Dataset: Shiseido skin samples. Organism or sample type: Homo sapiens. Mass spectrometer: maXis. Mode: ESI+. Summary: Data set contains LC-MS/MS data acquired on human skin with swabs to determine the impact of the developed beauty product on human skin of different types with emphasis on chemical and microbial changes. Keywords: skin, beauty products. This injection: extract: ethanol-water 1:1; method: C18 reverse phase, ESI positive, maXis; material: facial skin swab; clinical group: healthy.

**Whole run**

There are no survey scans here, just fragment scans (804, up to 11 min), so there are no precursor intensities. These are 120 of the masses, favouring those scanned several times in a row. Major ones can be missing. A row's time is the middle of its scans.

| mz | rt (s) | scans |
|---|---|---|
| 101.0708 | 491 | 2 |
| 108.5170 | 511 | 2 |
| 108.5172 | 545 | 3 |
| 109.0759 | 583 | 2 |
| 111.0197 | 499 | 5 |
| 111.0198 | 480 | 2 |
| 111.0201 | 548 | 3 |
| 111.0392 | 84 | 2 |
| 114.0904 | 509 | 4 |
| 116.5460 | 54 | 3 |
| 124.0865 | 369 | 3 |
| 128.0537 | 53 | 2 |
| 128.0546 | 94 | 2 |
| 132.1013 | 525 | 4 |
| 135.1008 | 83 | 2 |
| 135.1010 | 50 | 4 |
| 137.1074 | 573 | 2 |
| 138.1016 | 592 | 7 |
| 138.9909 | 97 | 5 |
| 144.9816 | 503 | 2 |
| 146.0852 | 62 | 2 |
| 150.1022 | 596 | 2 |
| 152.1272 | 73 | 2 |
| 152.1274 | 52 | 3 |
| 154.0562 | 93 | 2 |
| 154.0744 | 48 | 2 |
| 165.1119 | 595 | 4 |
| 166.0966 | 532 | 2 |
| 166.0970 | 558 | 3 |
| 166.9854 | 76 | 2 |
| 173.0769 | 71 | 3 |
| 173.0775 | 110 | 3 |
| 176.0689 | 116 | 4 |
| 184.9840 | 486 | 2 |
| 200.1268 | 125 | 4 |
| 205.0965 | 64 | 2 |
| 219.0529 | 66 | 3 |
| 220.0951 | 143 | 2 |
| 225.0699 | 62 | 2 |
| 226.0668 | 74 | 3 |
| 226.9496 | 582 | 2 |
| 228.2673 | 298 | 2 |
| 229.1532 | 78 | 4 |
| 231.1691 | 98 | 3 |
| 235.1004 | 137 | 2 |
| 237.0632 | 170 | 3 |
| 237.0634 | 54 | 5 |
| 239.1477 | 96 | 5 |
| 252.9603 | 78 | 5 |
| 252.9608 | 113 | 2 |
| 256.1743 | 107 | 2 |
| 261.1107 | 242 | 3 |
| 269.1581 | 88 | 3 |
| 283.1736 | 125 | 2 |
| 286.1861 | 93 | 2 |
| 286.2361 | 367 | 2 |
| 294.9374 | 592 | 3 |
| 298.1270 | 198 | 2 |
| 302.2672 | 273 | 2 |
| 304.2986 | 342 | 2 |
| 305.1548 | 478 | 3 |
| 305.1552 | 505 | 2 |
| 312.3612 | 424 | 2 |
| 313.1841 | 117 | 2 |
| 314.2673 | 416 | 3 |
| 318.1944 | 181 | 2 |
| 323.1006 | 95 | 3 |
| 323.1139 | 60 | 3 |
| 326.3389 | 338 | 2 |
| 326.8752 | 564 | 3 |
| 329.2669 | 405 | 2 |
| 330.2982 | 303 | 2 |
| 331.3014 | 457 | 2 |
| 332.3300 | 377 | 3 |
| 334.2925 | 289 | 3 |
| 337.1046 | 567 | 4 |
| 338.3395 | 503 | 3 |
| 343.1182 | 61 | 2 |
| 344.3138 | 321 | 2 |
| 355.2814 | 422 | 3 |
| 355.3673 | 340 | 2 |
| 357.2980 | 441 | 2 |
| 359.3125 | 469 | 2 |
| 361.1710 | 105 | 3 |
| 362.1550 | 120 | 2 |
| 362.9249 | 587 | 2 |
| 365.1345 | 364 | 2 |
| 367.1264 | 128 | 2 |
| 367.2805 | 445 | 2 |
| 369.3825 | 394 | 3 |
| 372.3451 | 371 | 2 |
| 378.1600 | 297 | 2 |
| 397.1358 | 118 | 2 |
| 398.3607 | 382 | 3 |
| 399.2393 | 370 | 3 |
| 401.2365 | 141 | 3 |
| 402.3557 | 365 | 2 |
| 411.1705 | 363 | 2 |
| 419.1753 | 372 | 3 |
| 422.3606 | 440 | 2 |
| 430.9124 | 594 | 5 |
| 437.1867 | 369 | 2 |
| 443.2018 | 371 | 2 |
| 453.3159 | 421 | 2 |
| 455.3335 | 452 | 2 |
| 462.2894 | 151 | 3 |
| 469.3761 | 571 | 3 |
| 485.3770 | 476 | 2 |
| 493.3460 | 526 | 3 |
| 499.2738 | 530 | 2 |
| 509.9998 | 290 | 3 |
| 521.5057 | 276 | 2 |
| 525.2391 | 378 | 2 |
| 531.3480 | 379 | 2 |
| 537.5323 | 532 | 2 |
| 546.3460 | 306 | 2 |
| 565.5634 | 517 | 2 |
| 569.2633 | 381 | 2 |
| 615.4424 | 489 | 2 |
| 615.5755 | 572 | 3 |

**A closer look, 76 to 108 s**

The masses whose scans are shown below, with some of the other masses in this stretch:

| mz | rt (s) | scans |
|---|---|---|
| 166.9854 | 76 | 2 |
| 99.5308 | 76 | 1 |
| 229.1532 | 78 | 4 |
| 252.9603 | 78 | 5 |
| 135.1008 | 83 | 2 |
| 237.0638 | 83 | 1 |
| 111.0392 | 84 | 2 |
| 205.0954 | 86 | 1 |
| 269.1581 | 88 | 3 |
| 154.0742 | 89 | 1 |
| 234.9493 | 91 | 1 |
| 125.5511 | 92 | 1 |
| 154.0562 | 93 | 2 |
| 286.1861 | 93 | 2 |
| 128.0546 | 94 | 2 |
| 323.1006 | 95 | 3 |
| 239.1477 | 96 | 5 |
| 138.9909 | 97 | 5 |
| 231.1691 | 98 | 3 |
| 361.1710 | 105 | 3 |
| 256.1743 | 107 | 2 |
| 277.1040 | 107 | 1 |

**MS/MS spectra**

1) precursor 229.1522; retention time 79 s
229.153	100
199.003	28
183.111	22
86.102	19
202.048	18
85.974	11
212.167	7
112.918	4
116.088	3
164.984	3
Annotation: Composition C11H21N2O3+; not identified further. This scan alone may not settle the call.

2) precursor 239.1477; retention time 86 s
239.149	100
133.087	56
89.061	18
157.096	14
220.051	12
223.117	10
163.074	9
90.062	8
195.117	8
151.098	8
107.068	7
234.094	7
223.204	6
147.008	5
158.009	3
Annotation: [M+H]+ of C10H22O6, probably pentaethylene glycol, OCCOCCOCCOCCOCCO. Confidence 0.72. Likely class: Organooxygen compounds. This scan alone may not settle the call.
Structure candidates for C10H22O6 [M+H]+, most likely first: pentaethylene glycol, OCCOCCOCCOCCOCCO (72%) | none of these (28%)
Fragment ions: 239.149 C10H23O6+ (precursor) | 223.117 C9H19O6+ (loss of CH4) | 151.098 C6H15O4+ (*OCCOCCOCCO) | 133.087 C6H13O3+ (*CCOCCOCCO) | 89.061 C4H9O2+ (*CCOCCO)

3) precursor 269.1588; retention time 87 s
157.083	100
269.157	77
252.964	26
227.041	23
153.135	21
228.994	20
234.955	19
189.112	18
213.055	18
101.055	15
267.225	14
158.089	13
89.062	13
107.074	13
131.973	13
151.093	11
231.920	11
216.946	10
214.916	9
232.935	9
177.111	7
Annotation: Ion formula probably C11H25O7+. This scan alone may not settle the call. Much of the strong signal is not assigned to this ion.

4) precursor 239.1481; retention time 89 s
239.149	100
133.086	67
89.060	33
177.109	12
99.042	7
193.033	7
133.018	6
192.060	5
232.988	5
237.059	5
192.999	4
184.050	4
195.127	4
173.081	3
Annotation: [M+H]+ of C10H22O6, probably pentaethylene glycol, OCCOCCOCCOCCOCCO. Confidence 0.85. Likely class: Organooxygen compounds. This scan alone may not settle the call.
Structure candidates for C10H22O6 [M+H]+, most likely first: pentaethylene glycol, OCCOCCOCCOCCOCCO (85%) | none of these (15%)
Fragment ions: 239.149 C10H23O6+ (precursor) | 173.081 C8H13O4+ | 133.086 C6H13O3+ (*CCOCCOCCO) | 89.060 C4H9O2+ (*CCOCCO)

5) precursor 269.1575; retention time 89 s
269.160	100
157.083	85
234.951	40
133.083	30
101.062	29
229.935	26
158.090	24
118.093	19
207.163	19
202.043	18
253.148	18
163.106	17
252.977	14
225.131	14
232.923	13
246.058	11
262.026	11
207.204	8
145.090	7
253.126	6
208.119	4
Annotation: Ion formula probably C11H25O7+. This scan alone may not settle the call. Much of the strong signal is not assigned to this ion.

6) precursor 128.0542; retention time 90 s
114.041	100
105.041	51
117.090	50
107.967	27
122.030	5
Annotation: Ion formula probably C6H10NS+. This scan alone may not settle the call. Much of the strong signal is not assigned to this ion.

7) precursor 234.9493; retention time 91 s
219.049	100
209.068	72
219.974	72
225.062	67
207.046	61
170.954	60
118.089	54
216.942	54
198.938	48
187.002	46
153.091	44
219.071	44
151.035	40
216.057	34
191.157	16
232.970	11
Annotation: Likely inorganic or metal-containing ion. This scan alone may not settle the call. Confidence 0.64.

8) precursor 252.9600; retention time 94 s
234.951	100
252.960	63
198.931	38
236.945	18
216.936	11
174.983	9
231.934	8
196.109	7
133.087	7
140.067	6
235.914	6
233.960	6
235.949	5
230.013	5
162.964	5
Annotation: Likely inorganic or metal-containing ion. Confidence 0.80.

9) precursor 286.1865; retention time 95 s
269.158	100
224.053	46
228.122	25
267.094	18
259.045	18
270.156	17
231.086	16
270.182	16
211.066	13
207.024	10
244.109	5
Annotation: Composition C11H28NO7+; not identified further. This scan alone may not settle the call.

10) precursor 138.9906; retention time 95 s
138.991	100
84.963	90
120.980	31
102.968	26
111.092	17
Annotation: Probably not a sample metabolite as such: calcium adduct ion, CaCH7O5+. Confidence 0.79.

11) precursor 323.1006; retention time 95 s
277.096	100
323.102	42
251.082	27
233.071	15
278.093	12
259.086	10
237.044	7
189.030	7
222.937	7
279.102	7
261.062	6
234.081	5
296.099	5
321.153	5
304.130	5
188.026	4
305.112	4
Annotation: Ion C18H15N2O4+, likely [M+H]+ of C18H14N2O4; structure open. Confidence 0.72.
Structure candidates for C18H14N2O4 [M+H]+, most likely first: CC(C(=O)O)N1C(=O)c2ccccc2N2C(=O)c3ccccc3C21 (in silico) (19%) | none of these (81%)
Fragment ions: 323.102 C18H15N2O4+ (precursor) | 277.096 C17H13N2O2+ (loss of CH2O2) | 259.086 C17H11N2O+ (loss of CH2O2 + H2O) | 251.082 C15H11N2O2+ (loss of C3H4O2) | 233.071 C15H9N2O+ (loss of C3H6O3) | 189.030 C9H5N2O3+

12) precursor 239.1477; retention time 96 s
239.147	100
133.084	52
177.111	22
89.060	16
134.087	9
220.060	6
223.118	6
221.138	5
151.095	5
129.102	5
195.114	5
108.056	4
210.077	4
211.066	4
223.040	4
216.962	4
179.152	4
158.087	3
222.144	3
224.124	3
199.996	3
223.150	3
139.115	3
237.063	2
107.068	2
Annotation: [M+H]+ of C10H22O6, probably pentaethylene glycol, OCCOCCOCCOCCOCCO. Confidence 0.83. Likely class: Organooxygen compounds. This scan alone may not settle the call.
Structure candidates for C10H22O6 [M+H]+, most likely first: pentaethylene glycol, OCCOCCOCCOCCOCCO (83%) | none of these (17%)
Fragment ions: 239.147 C10H23O6+ (precursor) | 223.118 C9H19O6+ (loss of CH4) | 221.138 C10H21O5+ (loss of H2O) | 177.111 C8H17O4+ (*CCOCCOCCOCCO) | 151.095 C6H15O4+ (*OCCOCCOCCO) | 133.084 C6H13O3+ (*CCOCCOCCO) | 89.060 C4H9O2+ (*CCOCCO)

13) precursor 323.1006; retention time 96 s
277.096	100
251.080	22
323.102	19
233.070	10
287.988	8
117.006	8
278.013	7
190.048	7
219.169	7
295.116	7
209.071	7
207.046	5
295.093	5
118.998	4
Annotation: Ion C18H15N2O4+, likely [M+H]+ of C18H14N2O4; structure open. This scan alone may not settle the call. Confidence 0.71.
Structure candidates for C18H14N2O4 [M+H]+, most likely first: CC(C(=O)O)N1C(=O)c2ccccc2N2C(=O)c3ccccc3C21 (in silico) (12%) | none of these (88%)
Fragment ions: 323.102 C18H15N2O4+ (precursor) | 277.096 C17H13N2O2+ (loss of CH2O2) | 251.080 C15H11N2O2+ (loss of C3H4O2) | 233.070 C15H9N2O+ (loss of C3H6O3) | 209.071 C13H9N2O+ | 190.048 C10H8NO3+

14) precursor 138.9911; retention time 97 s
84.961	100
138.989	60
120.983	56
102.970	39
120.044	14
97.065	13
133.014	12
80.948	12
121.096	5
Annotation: Probably not a sample metabolite as such: calcium adduct ion, CaCH7O5+. Confidence 0.79.

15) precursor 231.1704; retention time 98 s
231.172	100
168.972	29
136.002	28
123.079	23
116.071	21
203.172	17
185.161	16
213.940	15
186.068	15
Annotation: Ion formula probably C11H23N2O3+. This scan alone may not settle the call.

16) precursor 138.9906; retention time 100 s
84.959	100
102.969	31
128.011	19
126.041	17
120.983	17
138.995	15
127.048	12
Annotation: Probably not a sample metabolite as such: calcium adduct ion, CaCH7O5+. Confidence 0.86.

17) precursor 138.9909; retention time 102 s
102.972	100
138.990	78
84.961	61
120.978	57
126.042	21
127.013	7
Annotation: Probably not a sample metabolite as such: calcium adduct ion, CaCH7O5+. Confidence 0.79.

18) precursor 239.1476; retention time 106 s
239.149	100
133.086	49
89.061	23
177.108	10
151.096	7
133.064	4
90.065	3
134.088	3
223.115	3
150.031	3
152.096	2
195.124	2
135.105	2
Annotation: [M+H]+ of C10H22O6, probably pentaethylene glycol, OCCOCCOCCOCCOCCO. Confidence 0.86. Likely class: Organooxygen compounds. This scan alone may not settle the call.
Structure candidates for C10H22O6 [M+H]+, most likely first: pentaethylene glycol, OCCOCCOCCOCCOCCO (86%) | none of these (14%)
Fragment ions: 239.149 C10H23O6+ (precursor) | 195.124 C8H19O5+ (loss of C2H4O) | 151.096 C6H15O4+ (*OCCOCCOCCO) | 133.086 C6H13O3+ (*CCOCCOCCO) | 89.061 C4H9O2+ (*CCOCCO)

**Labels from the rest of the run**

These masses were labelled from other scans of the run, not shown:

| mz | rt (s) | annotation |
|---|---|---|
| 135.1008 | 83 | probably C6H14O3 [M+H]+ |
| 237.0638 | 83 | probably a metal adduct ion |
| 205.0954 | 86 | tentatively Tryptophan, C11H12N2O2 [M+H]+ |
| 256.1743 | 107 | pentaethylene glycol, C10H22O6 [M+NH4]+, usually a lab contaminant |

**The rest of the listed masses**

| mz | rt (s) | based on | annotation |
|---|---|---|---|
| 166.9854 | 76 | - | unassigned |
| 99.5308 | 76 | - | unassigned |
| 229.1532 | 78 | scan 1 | probably C11H21N2O3+ |
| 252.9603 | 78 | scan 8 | probably an inorganic or metal-containing ion |
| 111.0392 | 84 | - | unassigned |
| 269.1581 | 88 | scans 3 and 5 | tentatively C11H25O7+ (the spectrum may be mixed) |
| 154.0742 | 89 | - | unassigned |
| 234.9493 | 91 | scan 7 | probably an inorganic or metal-containing ion |
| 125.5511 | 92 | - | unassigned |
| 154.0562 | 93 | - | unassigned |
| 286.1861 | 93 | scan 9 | probably C11H28NO7+ |
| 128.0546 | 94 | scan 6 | tentatively C6H10NS+ (the spectrum may be mixed) |
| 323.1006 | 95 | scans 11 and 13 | probably C18H14N2O4 [M+H]+ |
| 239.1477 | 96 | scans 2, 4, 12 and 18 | likely pentaethylene glycol, C10H22O6 [M+H]+, usually a lab contaminant |
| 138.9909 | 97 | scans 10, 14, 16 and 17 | probably a calcium adduct ion |
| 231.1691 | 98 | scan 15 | tentatively C11H23N2O3+ |
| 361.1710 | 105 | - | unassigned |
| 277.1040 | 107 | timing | probably [M+K]+ of the molecule that gives 256.1743 (pentaethylene glycol), usually a lab contaminant |

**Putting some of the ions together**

- At 107 s, 2 masses probably come from one molecule, pentaethylene glycol (C10H22O6), usually a lab contaminant: 256.1743 [M+NH4]+ and 277.1040 [M+K]+.